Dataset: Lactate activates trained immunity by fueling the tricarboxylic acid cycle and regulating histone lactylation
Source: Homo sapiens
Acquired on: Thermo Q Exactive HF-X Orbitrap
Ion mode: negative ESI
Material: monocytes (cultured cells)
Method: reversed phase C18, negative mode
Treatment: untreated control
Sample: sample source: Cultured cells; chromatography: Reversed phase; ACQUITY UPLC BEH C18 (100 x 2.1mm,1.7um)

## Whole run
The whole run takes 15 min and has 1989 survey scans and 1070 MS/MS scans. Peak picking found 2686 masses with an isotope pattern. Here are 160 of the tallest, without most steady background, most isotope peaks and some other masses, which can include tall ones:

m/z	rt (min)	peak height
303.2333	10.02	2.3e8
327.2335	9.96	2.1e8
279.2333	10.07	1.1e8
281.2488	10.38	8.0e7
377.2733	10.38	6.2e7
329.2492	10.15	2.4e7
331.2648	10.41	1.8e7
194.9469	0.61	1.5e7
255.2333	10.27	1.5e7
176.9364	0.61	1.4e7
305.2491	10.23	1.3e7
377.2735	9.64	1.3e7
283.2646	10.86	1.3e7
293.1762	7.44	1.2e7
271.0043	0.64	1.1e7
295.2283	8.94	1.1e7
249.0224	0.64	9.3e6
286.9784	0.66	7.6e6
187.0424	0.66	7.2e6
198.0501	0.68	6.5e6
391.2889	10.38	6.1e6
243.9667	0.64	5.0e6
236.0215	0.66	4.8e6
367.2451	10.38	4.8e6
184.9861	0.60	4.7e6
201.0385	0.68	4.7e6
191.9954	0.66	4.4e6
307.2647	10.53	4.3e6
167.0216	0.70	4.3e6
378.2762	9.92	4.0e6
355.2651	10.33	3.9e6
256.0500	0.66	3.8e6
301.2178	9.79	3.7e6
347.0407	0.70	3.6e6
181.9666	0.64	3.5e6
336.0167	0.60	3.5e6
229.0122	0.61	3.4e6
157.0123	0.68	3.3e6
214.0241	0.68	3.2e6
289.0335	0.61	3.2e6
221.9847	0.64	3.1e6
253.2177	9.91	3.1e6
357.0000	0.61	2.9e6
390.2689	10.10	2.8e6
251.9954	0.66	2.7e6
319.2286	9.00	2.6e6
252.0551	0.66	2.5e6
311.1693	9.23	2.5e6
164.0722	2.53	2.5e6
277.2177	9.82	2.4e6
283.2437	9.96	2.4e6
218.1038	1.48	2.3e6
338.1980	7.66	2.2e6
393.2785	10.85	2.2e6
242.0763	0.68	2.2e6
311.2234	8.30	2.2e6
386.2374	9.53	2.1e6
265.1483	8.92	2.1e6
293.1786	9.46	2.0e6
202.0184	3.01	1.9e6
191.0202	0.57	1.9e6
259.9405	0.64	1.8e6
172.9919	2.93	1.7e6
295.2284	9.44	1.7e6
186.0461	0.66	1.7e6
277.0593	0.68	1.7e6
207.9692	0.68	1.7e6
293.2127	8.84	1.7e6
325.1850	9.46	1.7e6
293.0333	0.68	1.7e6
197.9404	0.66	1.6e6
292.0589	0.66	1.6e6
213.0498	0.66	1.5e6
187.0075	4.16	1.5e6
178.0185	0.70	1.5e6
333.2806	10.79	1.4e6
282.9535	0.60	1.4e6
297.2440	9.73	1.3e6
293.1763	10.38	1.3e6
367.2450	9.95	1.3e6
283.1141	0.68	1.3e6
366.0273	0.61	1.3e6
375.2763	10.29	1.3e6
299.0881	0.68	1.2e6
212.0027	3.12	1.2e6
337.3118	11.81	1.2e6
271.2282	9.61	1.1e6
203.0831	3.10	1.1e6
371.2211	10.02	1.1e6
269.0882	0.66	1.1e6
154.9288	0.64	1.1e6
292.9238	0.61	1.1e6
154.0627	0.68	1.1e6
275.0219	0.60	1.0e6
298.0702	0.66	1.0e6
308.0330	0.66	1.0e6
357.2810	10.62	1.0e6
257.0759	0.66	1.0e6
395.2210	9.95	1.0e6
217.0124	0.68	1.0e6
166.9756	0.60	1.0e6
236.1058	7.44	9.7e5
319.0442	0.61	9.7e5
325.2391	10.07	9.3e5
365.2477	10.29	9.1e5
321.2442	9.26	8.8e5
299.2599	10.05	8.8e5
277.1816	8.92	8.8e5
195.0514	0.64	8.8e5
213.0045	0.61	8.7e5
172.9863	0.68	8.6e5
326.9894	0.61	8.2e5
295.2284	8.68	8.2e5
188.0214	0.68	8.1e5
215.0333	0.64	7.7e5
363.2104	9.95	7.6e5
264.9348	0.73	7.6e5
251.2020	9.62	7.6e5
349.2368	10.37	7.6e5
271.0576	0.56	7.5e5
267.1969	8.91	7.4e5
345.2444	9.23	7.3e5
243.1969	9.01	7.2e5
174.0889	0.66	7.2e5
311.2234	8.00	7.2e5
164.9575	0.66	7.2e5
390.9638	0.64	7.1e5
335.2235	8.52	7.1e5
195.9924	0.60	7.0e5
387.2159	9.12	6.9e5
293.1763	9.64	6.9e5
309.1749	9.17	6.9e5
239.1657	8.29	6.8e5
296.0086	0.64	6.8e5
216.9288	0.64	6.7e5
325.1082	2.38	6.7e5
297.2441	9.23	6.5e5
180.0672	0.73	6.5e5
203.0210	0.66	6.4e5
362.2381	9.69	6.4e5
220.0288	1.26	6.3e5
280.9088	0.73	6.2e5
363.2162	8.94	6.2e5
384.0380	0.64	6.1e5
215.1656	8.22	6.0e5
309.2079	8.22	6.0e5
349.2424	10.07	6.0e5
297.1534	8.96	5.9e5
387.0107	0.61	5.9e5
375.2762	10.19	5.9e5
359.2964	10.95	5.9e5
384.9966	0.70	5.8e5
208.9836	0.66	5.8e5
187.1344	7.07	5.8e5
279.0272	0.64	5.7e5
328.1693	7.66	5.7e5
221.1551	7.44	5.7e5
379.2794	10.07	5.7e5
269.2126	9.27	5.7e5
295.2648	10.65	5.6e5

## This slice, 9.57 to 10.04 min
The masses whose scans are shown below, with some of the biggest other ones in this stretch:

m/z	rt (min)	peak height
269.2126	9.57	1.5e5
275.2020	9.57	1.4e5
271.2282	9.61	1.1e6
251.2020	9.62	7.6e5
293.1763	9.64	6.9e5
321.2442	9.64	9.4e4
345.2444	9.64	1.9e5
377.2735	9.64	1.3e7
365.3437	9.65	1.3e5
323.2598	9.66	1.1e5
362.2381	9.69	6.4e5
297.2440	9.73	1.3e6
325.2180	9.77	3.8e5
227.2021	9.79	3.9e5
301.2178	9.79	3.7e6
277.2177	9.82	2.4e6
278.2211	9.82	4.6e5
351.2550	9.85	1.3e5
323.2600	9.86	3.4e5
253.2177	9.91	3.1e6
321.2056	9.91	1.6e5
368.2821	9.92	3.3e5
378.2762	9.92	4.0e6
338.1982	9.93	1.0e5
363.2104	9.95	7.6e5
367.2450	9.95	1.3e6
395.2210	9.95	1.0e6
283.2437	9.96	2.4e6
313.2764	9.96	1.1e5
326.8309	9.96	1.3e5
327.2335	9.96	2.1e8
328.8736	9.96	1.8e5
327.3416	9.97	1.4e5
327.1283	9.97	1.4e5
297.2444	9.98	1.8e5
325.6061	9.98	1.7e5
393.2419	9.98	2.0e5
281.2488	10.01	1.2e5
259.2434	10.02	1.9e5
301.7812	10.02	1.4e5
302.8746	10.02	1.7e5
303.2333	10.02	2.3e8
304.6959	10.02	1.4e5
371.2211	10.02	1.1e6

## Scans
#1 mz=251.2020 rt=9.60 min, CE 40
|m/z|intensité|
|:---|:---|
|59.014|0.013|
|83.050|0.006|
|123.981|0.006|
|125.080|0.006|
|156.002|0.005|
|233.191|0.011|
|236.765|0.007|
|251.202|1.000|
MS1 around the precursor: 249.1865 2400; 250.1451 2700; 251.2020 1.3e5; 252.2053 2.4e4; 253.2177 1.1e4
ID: Composition C16H27O2-; not identified further.
Assigned peaks: m/z 59.014 C2H3O2- (loss of C14H24); m/z 83.050 C5H7O- (loss of C11H20O); m/z 233.191 C16H25O- (loss of H2O); m/z 251.202 C16H27O2- (precursor)

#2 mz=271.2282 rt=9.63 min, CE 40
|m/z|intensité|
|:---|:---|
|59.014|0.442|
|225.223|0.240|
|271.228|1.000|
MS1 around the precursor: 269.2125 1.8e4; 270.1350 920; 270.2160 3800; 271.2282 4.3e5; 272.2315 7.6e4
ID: Composition C16H31O3-; not identified further.
Assigned peaks: m/z 59.014 C2H3O2-; m/z 225.223 C15H29O- (loss of CH2O2); m/z 271.228 C16H31O3- (precursor)

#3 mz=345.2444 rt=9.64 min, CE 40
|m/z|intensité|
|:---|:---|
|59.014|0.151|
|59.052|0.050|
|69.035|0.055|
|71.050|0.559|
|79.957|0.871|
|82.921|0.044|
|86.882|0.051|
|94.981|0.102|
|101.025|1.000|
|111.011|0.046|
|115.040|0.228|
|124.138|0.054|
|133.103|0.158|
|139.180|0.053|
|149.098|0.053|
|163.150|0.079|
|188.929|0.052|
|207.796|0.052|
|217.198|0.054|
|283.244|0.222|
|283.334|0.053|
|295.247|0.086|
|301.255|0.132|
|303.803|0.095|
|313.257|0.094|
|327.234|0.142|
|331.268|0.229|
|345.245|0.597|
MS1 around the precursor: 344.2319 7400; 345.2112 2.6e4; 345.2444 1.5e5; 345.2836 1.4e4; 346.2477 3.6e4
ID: Composition C22H33O3-; not identified further.
Assigned peaks: m/z 59.014 C2H3O2-; m/z 69.035 C4H5O-; m/z 71.050 C4H7O-; m/z 101.025 C4H5O3-; m/z 115.040 C5H7O3-; m/z 133.103 C10H13-; m/z 149.098 C10H13O- (loss of C12H20O2); m/z 163.150 C12H19- (loss of C10H14O3); m/z 217.198 C16H25- (loss of C6H8O3); m/z 283.244 C21H31- (loss of CH2O3); m/z 301.255 C21H33O- (loss of CO2); m/z 327.234 C22H31O2- (loss of H2O); m/z 345.245 C22H33O3- (precursor)

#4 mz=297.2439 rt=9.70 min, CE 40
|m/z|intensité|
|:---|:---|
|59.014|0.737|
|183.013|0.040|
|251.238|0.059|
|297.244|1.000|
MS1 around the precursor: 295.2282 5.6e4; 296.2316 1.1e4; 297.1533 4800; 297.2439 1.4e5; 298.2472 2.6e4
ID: Composition C18H33O3-; not identified further. Likely class: Fatty Acyls.
Assigned peaks: m/z 59.014 C2H3O2-; m/z 251.238 C17H31O- (loss of CH2O2); m/z 297.244 C18H33O3- (precursor)

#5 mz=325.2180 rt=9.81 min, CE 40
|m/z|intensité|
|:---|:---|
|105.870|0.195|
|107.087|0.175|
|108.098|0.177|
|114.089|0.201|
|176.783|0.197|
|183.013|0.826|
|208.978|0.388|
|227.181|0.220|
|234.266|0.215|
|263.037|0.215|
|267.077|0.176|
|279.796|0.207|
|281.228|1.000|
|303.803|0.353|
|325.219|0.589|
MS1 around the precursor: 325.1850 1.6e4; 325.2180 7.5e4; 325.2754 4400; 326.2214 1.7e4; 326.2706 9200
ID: Best ion formula, uncertain: C22H29O2-.

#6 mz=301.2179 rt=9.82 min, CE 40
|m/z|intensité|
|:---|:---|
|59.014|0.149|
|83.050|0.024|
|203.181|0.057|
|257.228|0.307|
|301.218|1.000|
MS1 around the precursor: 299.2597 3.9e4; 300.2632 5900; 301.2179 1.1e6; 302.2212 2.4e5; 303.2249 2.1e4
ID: Composition C20H29O2-; not identified further. Likely class: Fatty Acyls. Possibly formed in the source.
Assigned peaks: m/z 59.014 C2H3O2-; m/z 83.050 C5H7O-; m/z 203.181 C15H23- (loss of C5H6O2); m/z 257.228 C19H29- (loss of CO2); m/z 301.218 C20H29O2- (precursor)

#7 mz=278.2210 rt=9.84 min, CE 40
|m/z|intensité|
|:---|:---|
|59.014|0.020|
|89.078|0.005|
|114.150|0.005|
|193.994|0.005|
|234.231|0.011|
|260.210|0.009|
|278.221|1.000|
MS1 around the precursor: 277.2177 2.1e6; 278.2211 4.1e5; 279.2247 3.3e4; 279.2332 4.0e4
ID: Best ion formula, uncertain: C18H29O2-. What was isolated is the M+1 isotope of that ion.

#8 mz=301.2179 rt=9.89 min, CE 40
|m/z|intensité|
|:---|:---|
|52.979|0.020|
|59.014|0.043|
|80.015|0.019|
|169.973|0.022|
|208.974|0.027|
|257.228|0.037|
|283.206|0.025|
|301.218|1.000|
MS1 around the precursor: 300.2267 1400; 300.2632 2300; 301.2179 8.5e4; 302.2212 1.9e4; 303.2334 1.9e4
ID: Likely formula C20H30O2 ([M-H]-, ion C20H29O2-).

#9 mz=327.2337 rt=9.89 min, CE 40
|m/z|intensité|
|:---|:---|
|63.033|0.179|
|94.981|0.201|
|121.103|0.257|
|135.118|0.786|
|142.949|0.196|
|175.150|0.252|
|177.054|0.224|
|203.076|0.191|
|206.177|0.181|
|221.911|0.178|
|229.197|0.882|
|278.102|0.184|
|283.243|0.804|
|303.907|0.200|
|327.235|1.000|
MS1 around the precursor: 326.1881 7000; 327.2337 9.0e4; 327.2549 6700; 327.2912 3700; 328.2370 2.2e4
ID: Tentatively the lipid FA 22:6 (C22H32O2, [M-H]-).
Assigned peaks: m/z 121.103 C9H13-; m/z 135.118 C10H15- (loss of C12H16O2); m/z 175.150 C13H19- (loss of C9H12O2); m/z 229.197 C17H25- (loss of C5H6O2); m/z 283.243 C21H31- (loss of CO2); m/z 327.235 C22H31O2- (precursor)

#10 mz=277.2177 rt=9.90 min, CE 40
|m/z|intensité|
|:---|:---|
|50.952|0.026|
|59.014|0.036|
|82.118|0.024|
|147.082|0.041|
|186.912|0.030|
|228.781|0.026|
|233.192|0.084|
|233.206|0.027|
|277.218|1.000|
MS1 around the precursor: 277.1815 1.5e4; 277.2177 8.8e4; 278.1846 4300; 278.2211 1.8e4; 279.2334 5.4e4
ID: Best ion formula, uncertain: C18H29O2-.
Assigned peaks: m/z 59.014 C2H3O2-; m/z 147.082 C10H11O- (loss of C8H18O); m/z 233.192 C16H25O- (loss of C2H4O); m/z 277.218 C18H29O2- (precursor)

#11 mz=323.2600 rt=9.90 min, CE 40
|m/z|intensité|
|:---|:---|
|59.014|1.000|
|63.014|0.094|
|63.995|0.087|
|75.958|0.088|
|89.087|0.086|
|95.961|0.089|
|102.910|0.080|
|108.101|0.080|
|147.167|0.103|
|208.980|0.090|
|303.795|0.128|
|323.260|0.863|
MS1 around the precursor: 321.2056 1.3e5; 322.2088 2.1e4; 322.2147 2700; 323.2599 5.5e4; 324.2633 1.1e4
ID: Composition C20H35O3-; not identified further.
Assigned peaks: m/z 59.014 C2H3O2-; m/z 323.260 C20H35O3- (precursor)

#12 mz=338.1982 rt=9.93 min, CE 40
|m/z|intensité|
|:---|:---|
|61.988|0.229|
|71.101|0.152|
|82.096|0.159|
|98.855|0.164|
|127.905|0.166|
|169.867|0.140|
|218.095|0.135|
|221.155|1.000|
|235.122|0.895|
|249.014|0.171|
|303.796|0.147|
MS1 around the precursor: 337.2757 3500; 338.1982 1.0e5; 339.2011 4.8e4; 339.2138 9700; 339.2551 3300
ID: Unknown.

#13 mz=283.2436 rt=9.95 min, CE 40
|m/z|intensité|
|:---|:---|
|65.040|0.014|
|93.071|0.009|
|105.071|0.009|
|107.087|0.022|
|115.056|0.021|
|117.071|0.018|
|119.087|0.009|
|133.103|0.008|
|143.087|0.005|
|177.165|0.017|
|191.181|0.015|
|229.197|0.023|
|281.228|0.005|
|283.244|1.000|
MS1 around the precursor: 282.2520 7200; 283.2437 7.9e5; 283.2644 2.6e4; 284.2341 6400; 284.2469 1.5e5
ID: Elutes with scan 9, whose fragments include this mass, so it may be a piece formed before the scan. Going by this scan only: Composition C21H31-; not identified further. Possibly formed in the source.
Assigned peaks: m/z 65.040 C5H5-; m/z 93.071 C7H9- (loss of C14H22); m/z 105.071 C8H9- (loss of C13H22); m/z 107.087 C8H11- (loss of C13H20); m/z 115.056 C9H7- (loss of C12H24); m/z 117.071 C9H9- (loss of C12H22); m/z 119.087 C9H11- (loss of C12H20); m/z 133.103 C10H13- (loss of C11H18); m/z 143.087 C11H11- (loss of C10H20); m/z 177.165 C13H21- (loss of C8H10); m/z 191.181 C14H23- (loss of C7H8); m/z 229.197 C17H25- (loss of C4H6); m/z 283.244 C21H31- (precursor)

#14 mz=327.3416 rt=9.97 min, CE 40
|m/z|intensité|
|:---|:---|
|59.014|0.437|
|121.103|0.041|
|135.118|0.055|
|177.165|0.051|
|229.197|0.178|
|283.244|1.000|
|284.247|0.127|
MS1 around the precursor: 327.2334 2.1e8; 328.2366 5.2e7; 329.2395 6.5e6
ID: Unassigned. The spectrum may be mixed.

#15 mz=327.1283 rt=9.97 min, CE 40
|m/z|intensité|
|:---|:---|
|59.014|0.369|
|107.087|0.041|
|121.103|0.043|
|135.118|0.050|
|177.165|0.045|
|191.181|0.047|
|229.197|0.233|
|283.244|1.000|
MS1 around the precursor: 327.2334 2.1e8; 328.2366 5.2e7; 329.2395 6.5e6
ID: Not annotated. The spectrum may be mixed.

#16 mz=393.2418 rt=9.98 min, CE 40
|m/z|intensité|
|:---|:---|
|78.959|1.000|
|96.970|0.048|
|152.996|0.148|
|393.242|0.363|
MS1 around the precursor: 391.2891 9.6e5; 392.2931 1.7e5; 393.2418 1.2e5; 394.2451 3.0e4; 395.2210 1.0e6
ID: Likely formula C19H39O6P ([M-H]-, ion C19H38O6P-).
Assigned peaks: m/z 78.959 O3P-; m/z 96.970 H2O4P-; m/z 152.996 C3H6O5P-; m/z 393.242 C19H38O6P- (precursor)
Structure candidates, most likely first: 1-hexadecylglycerone 3-phosphate, CCCCCCCCCCCCCCCCOCC(=O)COP(=O)(O)O as [M-H]- (0.22); [(Z)-octadec-9-enyl] dihydrogen phosphate, CCCCCCCCC=CCCCCCCCCOP(=O)(O)O as [M+HCOO]- (0.07); none of these (0.71)

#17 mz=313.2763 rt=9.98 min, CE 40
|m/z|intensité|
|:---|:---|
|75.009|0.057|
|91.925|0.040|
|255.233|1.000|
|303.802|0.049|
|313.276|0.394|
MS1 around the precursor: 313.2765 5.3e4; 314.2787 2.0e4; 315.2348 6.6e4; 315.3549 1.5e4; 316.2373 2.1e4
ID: Tentative formulas, best first: C19H37O3- 0.39.

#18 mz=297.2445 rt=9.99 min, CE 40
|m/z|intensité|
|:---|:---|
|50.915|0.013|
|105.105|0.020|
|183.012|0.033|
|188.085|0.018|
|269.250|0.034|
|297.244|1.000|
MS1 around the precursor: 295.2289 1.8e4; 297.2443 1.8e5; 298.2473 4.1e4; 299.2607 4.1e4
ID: Best ion formula, uncertain: C18H33O3-.

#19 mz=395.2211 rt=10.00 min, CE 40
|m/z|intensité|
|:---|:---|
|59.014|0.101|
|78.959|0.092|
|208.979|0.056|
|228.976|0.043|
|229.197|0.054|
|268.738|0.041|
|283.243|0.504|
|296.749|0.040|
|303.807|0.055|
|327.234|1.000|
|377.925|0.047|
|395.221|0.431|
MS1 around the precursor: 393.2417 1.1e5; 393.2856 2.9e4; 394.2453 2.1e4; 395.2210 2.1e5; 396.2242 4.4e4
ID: Appears at about the same time as scan 9, and the two masses fit one molecule, C22H32O2, as [M-H]- there and [M-H+HCOONa]- here. Tentatively the lipid FA 22:6 (C22H32O2, [M-H+HCOONa]-). Another ion of the same compound would help confirm this.
Assigned peaks: m/z 59.014 C2H3O2-; m/z 229.197 C17H25- (loss of C6H7NaO4); m/z 283.243 C21H31- (loss of C2HNaO4); m/z 327.234 C22H31O2- (loss of CHNaO2); m/z 395.221 C23H32NaO4- (precursor)

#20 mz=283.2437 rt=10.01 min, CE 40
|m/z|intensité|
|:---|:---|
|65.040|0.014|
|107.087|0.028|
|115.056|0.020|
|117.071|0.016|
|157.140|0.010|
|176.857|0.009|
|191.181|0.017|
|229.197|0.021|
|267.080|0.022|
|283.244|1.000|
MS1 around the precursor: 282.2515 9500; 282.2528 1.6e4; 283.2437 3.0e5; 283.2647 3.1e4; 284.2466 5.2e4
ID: Elutes with scan 9, which has this ion among its fragments, so it may be a piece broken off in the ion source. From this scan alone: Composition C21H31-; not identified further. Possibly formed in the source.
Assigned peaks: m/z 65.040 C5H5-; m/z 107.087 C8H11- (loss of C13H20); m/z 115.056 C9H7- (loss of C12H24); m/z 117.071 C9H9- (loss of C12H22); m/z 191.181 C14H23- (loss of C7H8); m/z 229.197 C17H25- (loss of C4H6); m/z 283.244 C21H31- (precursor)

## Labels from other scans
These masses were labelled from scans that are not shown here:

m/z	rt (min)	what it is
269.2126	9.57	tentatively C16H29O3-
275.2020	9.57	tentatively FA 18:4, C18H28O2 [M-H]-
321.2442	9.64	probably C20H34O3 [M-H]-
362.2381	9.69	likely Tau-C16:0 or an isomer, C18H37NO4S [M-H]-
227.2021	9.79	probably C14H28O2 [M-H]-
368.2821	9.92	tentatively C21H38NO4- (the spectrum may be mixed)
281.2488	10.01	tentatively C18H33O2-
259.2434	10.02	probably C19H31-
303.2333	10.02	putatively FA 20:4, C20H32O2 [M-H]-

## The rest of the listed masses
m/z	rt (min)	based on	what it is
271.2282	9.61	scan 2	C16H31O3-
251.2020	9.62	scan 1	C16H27O2-
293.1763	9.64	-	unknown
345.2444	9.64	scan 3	C22H33O3-
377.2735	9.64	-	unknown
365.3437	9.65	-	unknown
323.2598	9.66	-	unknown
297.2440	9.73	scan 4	C18H33O3-
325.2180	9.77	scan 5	tentatively C22H29O2-
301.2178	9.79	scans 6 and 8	probably C20H30O2 [M-H]-
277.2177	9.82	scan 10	tentatively C18H29O2-
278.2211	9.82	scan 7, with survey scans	probably an isotope peak of 277.2177
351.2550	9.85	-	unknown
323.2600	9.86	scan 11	C20H35O3-
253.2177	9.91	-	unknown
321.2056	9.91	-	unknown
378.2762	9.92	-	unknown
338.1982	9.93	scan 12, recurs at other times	unknown (perhaps background, or a peak's tail)
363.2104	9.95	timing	probably [M+Cl]- of the molecule that gives 327.2335 (tentatively FA 22:6)
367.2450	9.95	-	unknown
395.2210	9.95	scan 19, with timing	probably [M-H+HCOONa]- of the molecule that gives 327.2335 (tentatively FA 22:6)
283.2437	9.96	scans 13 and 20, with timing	C21H31-, probably an in-source fragment of the molecule that gives 327.2335 (tentatively FA 22:6)
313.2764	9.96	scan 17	unknown
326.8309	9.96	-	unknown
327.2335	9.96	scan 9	tentatively FA 22:6, C22H32O2 [M-H]-
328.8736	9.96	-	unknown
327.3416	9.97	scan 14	unknown
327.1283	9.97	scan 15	unknown
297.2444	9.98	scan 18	tentatively C18H33O3-
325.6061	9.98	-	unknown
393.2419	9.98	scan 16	probably C19H39O6P [M-H]-
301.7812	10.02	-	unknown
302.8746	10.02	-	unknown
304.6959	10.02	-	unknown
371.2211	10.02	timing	probably [M-H+HCOONa]- of the molecule that gives 303.2333 (putatively FA 20:4)

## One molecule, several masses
- At 9.96 min, 4 masses probably come from one molecule, tentatively FA 22:6 (C22H32O2): 327.2335 [M-H]-, 363.2104 [M+Cl]-, 395.2210 [M-H+HCOONa]- and 283.2437 fragment.
- At 10.02 min, 2 masses probably come from one molecule, putatively FA 20:4 (C20H32O2): 303.2333 [M-H]- and 371.2211 [M-H+HCOONa]-.